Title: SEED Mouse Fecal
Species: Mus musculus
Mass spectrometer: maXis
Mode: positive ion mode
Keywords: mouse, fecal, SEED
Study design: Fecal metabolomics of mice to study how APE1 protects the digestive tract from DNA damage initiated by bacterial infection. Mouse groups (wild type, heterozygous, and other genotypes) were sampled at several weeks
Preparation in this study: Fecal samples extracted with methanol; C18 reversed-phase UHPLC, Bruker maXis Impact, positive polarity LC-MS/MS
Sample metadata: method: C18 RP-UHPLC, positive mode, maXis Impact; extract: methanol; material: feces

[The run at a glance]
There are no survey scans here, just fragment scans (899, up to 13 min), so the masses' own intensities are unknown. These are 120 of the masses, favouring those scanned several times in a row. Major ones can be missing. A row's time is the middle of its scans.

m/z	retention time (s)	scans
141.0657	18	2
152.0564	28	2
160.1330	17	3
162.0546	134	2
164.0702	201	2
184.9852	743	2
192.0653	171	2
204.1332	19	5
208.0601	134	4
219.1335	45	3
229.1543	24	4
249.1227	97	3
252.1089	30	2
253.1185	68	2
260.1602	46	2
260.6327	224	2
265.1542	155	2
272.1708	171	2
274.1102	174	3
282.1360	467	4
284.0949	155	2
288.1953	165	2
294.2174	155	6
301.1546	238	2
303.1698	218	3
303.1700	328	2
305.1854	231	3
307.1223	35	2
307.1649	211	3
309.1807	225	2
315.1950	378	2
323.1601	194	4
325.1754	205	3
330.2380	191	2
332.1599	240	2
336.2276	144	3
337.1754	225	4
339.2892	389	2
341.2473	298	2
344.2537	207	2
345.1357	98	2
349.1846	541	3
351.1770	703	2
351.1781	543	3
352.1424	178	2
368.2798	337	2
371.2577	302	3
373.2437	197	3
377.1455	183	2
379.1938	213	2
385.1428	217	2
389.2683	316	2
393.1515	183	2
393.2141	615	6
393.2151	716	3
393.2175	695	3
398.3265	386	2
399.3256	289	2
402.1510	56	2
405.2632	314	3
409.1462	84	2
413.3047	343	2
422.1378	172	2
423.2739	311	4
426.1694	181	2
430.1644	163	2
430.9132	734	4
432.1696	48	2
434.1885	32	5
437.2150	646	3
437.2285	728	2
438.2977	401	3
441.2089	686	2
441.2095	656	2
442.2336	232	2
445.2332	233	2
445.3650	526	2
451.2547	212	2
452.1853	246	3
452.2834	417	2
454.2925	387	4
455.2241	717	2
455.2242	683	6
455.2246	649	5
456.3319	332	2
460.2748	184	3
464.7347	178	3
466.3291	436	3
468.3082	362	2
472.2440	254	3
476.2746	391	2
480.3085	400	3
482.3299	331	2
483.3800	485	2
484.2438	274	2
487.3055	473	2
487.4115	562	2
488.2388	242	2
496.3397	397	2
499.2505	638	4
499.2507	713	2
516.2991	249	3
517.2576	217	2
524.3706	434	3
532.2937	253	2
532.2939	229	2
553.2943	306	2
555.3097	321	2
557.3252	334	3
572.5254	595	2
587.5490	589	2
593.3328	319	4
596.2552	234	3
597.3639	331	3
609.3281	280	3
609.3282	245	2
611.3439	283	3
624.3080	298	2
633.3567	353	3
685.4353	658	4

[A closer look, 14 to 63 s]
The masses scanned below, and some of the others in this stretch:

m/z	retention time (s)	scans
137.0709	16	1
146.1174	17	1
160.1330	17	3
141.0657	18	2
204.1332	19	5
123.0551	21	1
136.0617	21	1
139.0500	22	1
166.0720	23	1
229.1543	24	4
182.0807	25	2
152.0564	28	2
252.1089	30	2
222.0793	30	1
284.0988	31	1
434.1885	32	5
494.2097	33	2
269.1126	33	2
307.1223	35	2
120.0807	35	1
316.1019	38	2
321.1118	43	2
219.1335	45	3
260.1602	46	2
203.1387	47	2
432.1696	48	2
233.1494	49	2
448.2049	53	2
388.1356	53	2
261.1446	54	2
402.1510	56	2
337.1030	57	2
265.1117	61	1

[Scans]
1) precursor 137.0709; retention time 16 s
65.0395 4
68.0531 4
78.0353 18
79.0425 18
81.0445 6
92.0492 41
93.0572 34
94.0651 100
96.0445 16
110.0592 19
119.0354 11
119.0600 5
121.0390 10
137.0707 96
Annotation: Composition C7H9N2O+; not identified further. (p = 1.00).
Assigned peaks:
  81.0445 C4H5N2+
  92.0492 C6H6N+
  93.0572 C6H7N+•
  94.0651 C6H8N+
  96.0445 C5H6NO+
  110.0592 C6H8NO+
  119.0354 C7H5NO+•
  119.0600 C7H7N2+
  121.0390 C6H5N2O+
  137.0707 C7H9N2O+ precursor
Possible structures for C7H9N2O [M]+ (probability):
  1-Methylnicotinamide, C[n+]1cccc(C(N)=O)c1, p=0.44
  none of these, p=0.56

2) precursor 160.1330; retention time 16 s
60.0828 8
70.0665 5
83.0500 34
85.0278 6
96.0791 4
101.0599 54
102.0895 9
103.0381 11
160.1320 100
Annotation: Composition C8H18NO2+; not identified further. A better scan would help confirm this.

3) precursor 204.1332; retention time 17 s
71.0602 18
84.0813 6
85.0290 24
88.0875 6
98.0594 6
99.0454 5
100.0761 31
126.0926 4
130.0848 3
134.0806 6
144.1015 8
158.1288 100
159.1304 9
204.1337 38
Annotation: Ion formula probably C8H18N3O3+. (p = 0.85).
Assigned peaks:
  71.0602 C3H7N2+
  84.0813 C5H10N+
  85.0290 C4H5O2+
  88.0875 C3H10N3+
  98.0594 C5H8NO+
  100.0761 C5H10NO+
  134.0806 C5H12NO3+
  144.1015 C7H14NO2+
  158.1288 C7H16N3O+
  204.1337 C8H18N3O3+ precursor

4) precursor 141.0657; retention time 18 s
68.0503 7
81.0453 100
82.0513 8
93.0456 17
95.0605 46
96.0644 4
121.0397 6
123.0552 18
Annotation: Likely imidazole propionate, O=C(O)CCc1c[nH]cn1 (C6H8N2O2, [M+H]+). (p = 0.70).
Assigned peaks:
  68.0503 C4H6N+
  81.0453 C4H5N2+
  95.0605 C5H7N2+
  123.0552 C6H7N2O+
Possible structures for C6H8N2O2 [M+H]+ (probability):
  imidazole propionate, O=C(O)CCc1c[nH]cn1, p=0.70
  none of these, p=0.30

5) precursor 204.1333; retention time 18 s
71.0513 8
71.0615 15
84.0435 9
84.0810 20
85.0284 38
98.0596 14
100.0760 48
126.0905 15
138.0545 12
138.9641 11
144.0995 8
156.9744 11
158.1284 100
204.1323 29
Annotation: Ion formula probably C8H18N3O3+. (p = 0.85).
Assigned peaks:
  84.0435 C4H6NO+
  84.0810 C5H10N+
  85.0284 C4H5O2+
  98.0596 C5H8NO+
  100.0760 C5H10NO+
  126.0905 C7H12NO+
  158.1284 C7H16N3O+
  204.1323 C8H18N3O3+ precursor

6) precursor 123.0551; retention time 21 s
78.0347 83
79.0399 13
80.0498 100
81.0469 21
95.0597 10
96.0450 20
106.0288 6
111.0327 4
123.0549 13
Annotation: Ion formula probably C6H7N2O+. This ion alone may not settle the call. (p = 0.77).
Assigned peaks:
  80.0498 C5H6N+
  95.0597 C5H7N2+
  96.0450 C5H6NO+
  106.0288 C6H4NO+
  123.0549 C6H7N2O+ precursor

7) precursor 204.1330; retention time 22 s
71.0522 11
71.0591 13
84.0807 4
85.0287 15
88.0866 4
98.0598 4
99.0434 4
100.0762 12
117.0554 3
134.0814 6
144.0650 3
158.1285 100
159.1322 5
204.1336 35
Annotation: Ion formula probably C8H18N3O3+. (p = 0.85).
Assigned peaks:
  84.0807 C5H10N+
  85.0287 C4H5O2+
  100.0762 C5H10NO+
  134.0814 C5H12NO3+
  158.1285 C7H16N3O+
  204.1336 C8H18N3O3+ precursor

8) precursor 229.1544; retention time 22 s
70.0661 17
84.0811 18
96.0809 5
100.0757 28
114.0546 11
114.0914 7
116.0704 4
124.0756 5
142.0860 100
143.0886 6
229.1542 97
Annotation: [M]+ of C11H21N2O3; best candidate, uncertain: Tmap, CC(C(=O)N1CCCC1C(=O)[O-])[N+](C)(C)C. (p = 0.65). Class: Carboxylic acids and derivatives.
Assigned peaks:
  84.0811 C5H10N+
  96.0809 C6H10N+
  100.0757 C5H10NO+
  114.0546 C5H8NO2+
  114.0914 C6H12NO+
  124.0756 C7H10NO+
  142.0860 C7H12NO2+
  229.1542 C11H21N2O3+ precursor
Possible structures for C11H20N2O3 [M]+ (probability):
  Tmap, CC(C(=O)N1CCCC1C(=O)[O-])[N+](C)(C)C, p=0.65
  none of these, p=0.35

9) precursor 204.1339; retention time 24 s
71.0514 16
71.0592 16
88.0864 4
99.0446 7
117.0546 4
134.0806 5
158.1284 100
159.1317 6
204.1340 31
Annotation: Ion formula probably C8H18N3O3+. (p = 0.85).
Assigned peaks:
  88.0864 C3H10N3+
  99.0446 C5H7O2+
  117.0546 C5H9O3+
  134.0806 C5H12NO3+
  158.1284 C7H16N3O+
  204.1340 C8H18N3O3+ precursor

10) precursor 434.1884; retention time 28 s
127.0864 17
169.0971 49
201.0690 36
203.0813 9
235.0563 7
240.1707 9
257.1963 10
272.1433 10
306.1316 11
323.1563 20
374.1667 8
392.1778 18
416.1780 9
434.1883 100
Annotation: C17H32N5O4S2+; most likely C17H31N5O4S2 as [M+H]+. No structure assigned. (p = 0.85). Class: Carboxylic acids and derivatives.
Assigned peaks:
  127.0864 C6H11N2O+
  169.0971 C8H13N2O2+
  203.0813 C11H11N2O2+
  240.1707 C12H22N3O2+
  257.1963 C12H25N4O2+
  323.1563 C12H27N4O2S2+
  374.1667 C15H28N5O2S2+
  392.1778 C15H30N5O3S2+
  416.1780 C17H30N5O3S2+
  434.1883 C17H32N5O4S2+ precursor

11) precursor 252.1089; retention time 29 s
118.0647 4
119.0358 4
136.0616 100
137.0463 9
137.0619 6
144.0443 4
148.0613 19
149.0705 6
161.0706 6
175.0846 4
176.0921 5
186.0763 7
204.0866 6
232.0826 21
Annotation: C10H14N5O3+; most likely C10H13N5O3 as [M+H]+. No structure assigned. (p = 1.00).
Assigned peaks:
  118.0647 C8H8N+
  119.0358 C5H3N4+
  136.0616 C5H6N5+
  137.0463 C5H5N4O+
  148.0613 C6H6N5+
  149.0705 C8H9N2O+
  161.0706 C9H9N2O+
  176.0921 C8H10N5+
  186.0763 C9H8N5+
  204.0866 C9H10N5O+

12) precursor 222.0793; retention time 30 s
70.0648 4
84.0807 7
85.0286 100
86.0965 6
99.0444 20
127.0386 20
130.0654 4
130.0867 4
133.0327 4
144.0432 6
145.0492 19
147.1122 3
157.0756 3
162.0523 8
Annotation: Formula C8H15NO4S ([M+H]+), rings plus double bonds: 2. No structure assigned.
Assigned peaks:
  84.0807 C5H10N+
  85.0286 C4H5O2+
  86.0965 C5H12N+
  99.0444 C5H7O2+
  127.0386 C6H7O3+
  145.0492 C6H9O4+

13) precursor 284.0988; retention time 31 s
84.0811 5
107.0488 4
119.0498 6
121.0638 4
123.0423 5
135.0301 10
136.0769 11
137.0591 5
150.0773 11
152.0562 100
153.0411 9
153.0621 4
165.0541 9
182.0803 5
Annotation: C10H14N5O5+; most likely C10H13N5O5 as [M+H]+. No structure assigned. (p = 1.00).
Assigned peaks:
  84.0811 C5H10N+
  135.0301 C5H3N4O+
  150.0773 C6H8N5+
  152.0562 C5H6N5O+
  153.0411 C5H5N4O2+
Possible structures for C10H13N5O5 [M+H]+ (probability):
  Guanosine, Nc1nc2c(ncn2C2OC(CO)C(O)C2O)c(=O)[nH]1, p=0.26
  O=c1[nH]c(NC2OCC(O)C(O)C2O)nc2nc[nH]c12, p=0.06
  Crotonoside, Nc1nc(O)nc2c1ncn2C1OC(CO)C(O)C1O, p=0.04
  none of these, p=0.64

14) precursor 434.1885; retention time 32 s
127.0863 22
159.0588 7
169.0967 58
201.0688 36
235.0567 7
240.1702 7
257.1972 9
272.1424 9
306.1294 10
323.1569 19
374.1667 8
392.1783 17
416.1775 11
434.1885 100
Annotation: C17H32N5O4S2+; most likely C17H31N5O4S2 as [M+H]+. No structure assigned. (p = 0.85). Class: Carboxylic acids and derivatives.
Assigned peaks:
  127.0863 C6H11N2O+
  159.0588 C6H11N2OS+
  169.0967 C8H13N2O2+
  240.1702 C12H22N3O2+
  257.1972 C12H25N4O2+
  272.1424 C12H22N3O2S+
  306.1294 C12H24N3O2S2+
  323.1569 C12H27N4O2S2+
  374.1667 C15H28N5O2S2+
  392.1783 C15H30N5O3S2+
  416.1775 C17H30N5O3S2+
  434.1885 C17H32N5O4S2+ precursor

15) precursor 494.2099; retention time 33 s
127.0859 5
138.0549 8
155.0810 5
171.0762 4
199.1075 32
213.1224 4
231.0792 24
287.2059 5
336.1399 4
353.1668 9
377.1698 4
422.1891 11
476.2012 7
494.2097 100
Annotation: Tentative formulas, best first: C27H32N3O4S+ 0.39. Fragments with one fitting formula: 171.0762 C7H11N2O3+, 155.0810 C7H11N2O2+, 138.0549 C7H8NO2+, 127.0859 C6H11N2O+.

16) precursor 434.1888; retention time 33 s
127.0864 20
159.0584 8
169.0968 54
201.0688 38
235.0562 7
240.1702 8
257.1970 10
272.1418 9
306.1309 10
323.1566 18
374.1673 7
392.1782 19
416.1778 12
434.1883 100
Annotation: C17H32N5O4S2+; most likely C17H31N5O4S2 as [M+H]+. No structure assigned. A better scan would help confirm this. (p = 0.80).
Assigned peaks:
  127.0864 C6H11N2O+
  159.0584 C6H11N2OS+
  169.0968 C8H13N2O2+
  240.1702 C12H22N3O2+
  257.1970 C12H25N4O2+
  272.1418 C12H22N3O2S+
  323.1566 C12H27N4O2S2+
  374.1673 C15H28N5O2S2+
  392.1782 C15H30N5O3S2+
  416.1778 C17H30N5O3S2+
  434.1883 C17H32N5O4S2+ precursor

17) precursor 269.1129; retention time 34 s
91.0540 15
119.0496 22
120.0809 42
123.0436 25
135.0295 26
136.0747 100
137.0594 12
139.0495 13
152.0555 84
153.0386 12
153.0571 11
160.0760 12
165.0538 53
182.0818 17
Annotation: [M+H]+ of C12H16N2O5; a weak lead is Ser-Tyr, NC(CO)C(=O)NC(Cc1ccc(O)cc1)C(=O)O or something close to it. (p = 0.56).
Assigned peaks:
  91.0540 C7H7+
  119.0496 C8H7O+
  120.0809 C8H10N+
  123.0436 C7H7O2+
  136.0747 C8H10NO+
  137.0594 C8H9O2+
  139.0495 C6H7N2O2+
  152.0555 C4H10NO5+
  160.0760 C10H10NO+
  165.0538 C9H9O3+

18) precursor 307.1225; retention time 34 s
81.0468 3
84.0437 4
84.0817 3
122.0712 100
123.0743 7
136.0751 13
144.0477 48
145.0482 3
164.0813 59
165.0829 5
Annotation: C14H19N4O2S+; most likely C14H19N4O2S as [M]+. No structure assigned. (p = 0.95).
Assigned peaks:
  122.0712 C6H8N3+
  136.0751 C8H10NO+
  144.0477 C6H10NOS+
  164.0813 C8H10N3O+
Possible structures for C14H19N4O2S [M]+ (probability):
  CC(=O)Nc1nc(C)ncc1C[n+]1csc(CCO)c1C (in silico), p=0.20
  CC(=O)OCCc1sc[n+](Cc2cnc(C)nc2N)c1C, p=0.09
  CC(=O)Nc1ccc(C[n+]2csc(CCO)c2C)c(N)n1, p=0.03
  none of these, p=0.68

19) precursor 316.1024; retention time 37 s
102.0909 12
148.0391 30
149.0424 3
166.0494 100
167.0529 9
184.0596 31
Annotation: Mass differences fit C5H8O4 to 184.0596. Fragments with one fitting formula: 102.0909 C5H12NO+.

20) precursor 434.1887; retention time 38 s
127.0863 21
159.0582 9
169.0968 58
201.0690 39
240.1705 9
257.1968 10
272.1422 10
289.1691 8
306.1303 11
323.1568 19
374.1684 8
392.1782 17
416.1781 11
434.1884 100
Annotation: C17H32N5O4S2+; most likely C17H31N5O4S2 as [M+H]+. No structure assigned. (p = 0.85). Class: Carboxylic acids and derivatives.
Assigned peaks:
  127.0863 C6H11N2O+
  159.0582 C6H11N2OS+
  169.0968 C8H13N2O2+
  240.1705 C12H22N3O2+
  257.1968 C12H25N4O2+
  272.1422 C12H22N3O2S+
  289.1691 C12H25N4O2S+
  306.1303 C12H24N3O2S2+
  323.1568 C12H27N4O2S2+
  392.1782 C15H30N5O3S2+
  416.1781 C17H30N5O3S2+
  434.1884 C17H32N5O4S2+ precursor

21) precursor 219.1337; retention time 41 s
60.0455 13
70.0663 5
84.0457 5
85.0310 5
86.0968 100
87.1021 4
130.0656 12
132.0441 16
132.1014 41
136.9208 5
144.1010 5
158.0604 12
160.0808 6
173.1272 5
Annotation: C9H19N2O4+; most likely C9H18N2O4 as [M+H]+. No structure assigned. (p = 0.93). Class: Carboxylic acids and derivatives. A better scan would help confirm this.
Assigned peaks:
  86.0968 C5H12N+
  130.0656 C9H8N+
  132.1014 C6H14NO2+
  144.1010 C7H14NO2+
  173.1272 C8H17N2O2+
Possible structures for C9H18N2O4 [M+H]+ (probability):
  Serylleucine, CC(C)CC(NC(=O)C(N)CO)C(=O)O, p=0.17
  Ser-Ile, CCC(C)C(NC(=O)C(N)CO)C(=O)O, p=0.05
  Leu-Ser, CC(C)CC(N)C(=O)NC(CO)C(=O)O, p=0.03
  none of these, p=0.75

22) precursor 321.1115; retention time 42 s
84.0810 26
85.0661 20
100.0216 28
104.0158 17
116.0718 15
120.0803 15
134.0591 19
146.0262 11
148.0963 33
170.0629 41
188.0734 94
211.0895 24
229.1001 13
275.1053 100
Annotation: Tentative formulas, best first: C12H21N2O6S+ 0.78. The first would be C12H20N2O6S as [M+H]+. Assuming C12H21N2O6S+: peaks explained: 275.1053 C11H19N2O4S+, 229.1001 C10H17N2O2S+, 211.0895 C10H15N2OS+, 188.0734 C8H14NO2S+, 170.0629 C8H12NOS+, 148.0963 C6H14NO3+, 146.0262 C5H8NO2S+, 134.0591 C8H8NO+, 120.0803 C8H10N+, 104.0158 C3H6NOS+, 100.0216 C4H6NS+, 84.0810 C5H10N+. Mass differences fit CH2O2 to 275.1053.

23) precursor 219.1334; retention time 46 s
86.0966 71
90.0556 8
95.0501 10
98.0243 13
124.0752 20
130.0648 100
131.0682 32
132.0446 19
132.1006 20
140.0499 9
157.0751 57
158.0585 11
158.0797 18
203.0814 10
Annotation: C9H19N2O4+; most likely C9H18N2O4 as [M+H]+. No structure assigned. (p = 0.77).
Assigned peaks:
  86.0966 C5H12N+
  90.0556 C3H8NO2+
  98.0243 C4H4NO2+
  124.0752 C7H10NO+
  130.0648 C9H8N+
  132.1006 C6H14NO2+

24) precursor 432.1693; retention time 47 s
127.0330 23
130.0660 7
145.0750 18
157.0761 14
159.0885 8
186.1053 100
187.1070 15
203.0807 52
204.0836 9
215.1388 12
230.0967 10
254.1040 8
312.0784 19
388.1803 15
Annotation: Tentative formulas, best first: C20H26N5O4S+ 0.29. Fragments with one fitting formula: 157.0761 C10H9N2+.

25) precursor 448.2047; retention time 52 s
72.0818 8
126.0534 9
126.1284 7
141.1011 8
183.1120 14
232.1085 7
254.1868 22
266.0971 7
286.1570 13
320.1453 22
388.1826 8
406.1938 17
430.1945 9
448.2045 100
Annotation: Mass differences fit H2O to 430.1945, C2H2O to 406.1938, C2H4O2 to 388.1826.

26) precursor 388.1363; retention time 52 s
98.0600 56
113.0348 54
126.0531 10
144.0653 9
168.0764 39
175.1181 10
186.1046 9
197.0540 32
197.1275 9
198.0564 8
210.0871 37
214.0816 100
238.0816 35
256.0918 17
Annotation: Tentative formulas, best first: C16H18N7O5+ 0.15. Fragments with one fitting formula: 168.0764 C7H10N3O2+, 144.0653 C6H10NO3+, 113.0348 C4H5N2O2+, 98.0600 C5H8NO+.

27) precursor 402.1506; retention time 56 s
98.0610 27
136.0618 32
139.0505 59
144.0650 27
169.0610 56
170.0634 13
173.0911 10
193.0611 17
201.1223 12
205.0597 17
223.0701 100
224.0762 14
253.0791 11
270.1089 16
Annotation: Mass differences fit C5H8O4 to 270.1089. Fragments with one fitting formula: 173.0911 C7H13N2O3+, 144.0650 C6H10NO3+, 136.0618 C5H6N5+. Possible markers: 136.0618 (protonated adenine).

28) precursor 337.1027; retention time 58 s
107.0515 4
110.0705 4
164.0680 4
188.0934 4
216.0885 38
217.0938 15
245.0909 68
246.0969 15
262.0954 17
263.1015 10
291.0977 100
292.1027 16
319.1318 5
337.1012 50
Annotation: Ion formula probably C15H17N2O7+. (p = 0.66).
Assigned peaks:
  216.0885 C12H12N2O2+•
  245.0909 C13H13N2O3+
  263.1015 C13H15N2O4+
  291.0977 C14H15N2O5+
  337.1012 C15H17N2O7+ precursor

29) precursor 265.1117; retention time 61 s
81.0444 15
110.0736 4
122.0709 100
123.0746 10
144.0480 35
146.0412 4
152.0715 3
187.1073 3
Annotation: C12H17N4OS, seen as [M]+. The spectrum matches Thiamine, [nH]1c(C)ncc(C[n+]2csc(CCO)c2C)c1=N (MSI level 2).
Assigned peaks:
  81.0444 C4H5N2+
  122.0709 C6H8N3+
  144.0480 C6H10NOS+

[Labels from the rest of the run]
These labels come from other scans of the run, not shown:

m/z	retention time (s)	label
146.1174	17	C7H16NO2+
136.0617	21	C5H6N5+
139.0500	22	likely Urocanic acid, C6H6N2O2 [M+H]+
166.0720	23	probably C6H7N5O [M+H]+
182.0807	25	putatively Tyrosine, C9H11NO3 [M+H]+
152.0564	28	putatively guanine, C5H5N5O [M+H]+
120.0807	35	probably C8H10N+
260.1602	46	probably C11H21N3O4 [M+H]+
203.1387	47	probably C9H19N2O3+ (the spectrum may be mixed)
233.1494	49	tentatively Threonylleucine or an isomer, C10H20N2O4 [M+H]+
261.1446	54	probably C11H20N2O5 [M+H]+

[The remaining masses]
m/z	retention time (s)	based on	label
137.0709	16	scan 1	C7H9N2O+
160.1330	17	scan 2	probably C8H18NO2+
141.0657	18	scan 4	likely imidazole propionate, C6H8N2O2 [M+H]+
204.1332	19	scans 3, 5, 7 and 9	tentatively C8H18N3O3+
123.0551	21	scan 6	tentatively C6H7N2O+
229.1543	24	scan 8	tentatively Tmap, C11H21N2O3 [M]+
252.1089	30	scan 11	probably C10H13N5O3 [M+H]+
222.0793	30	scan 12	probably C8H15NO4S [M+H]+
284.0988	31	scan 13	probably C10H13N5O5 [M+H]+
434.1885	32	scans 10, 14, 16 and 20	probably C17H31N5O4S2 [M+H]+
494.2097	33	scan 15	unassigned
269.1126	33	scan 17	tentatively Ser-Tyr or an isomer, C12H16N2O5 [M+H]+
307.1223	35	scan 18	probably C14H19N4O2S [M]+
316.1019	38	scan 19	unassigned
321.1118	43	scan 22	unassigned
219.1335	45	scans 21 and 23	probably C9H18N2O4 [M+H]+
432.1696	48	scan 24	unassigned
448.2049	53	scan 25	unassigned
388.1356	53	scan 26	unassigned
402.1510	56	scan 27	unassigned
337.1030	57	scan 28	tentatively C15H17N2O7+
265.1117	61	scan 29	putatively Thiamine, C12H17N4OS [M]+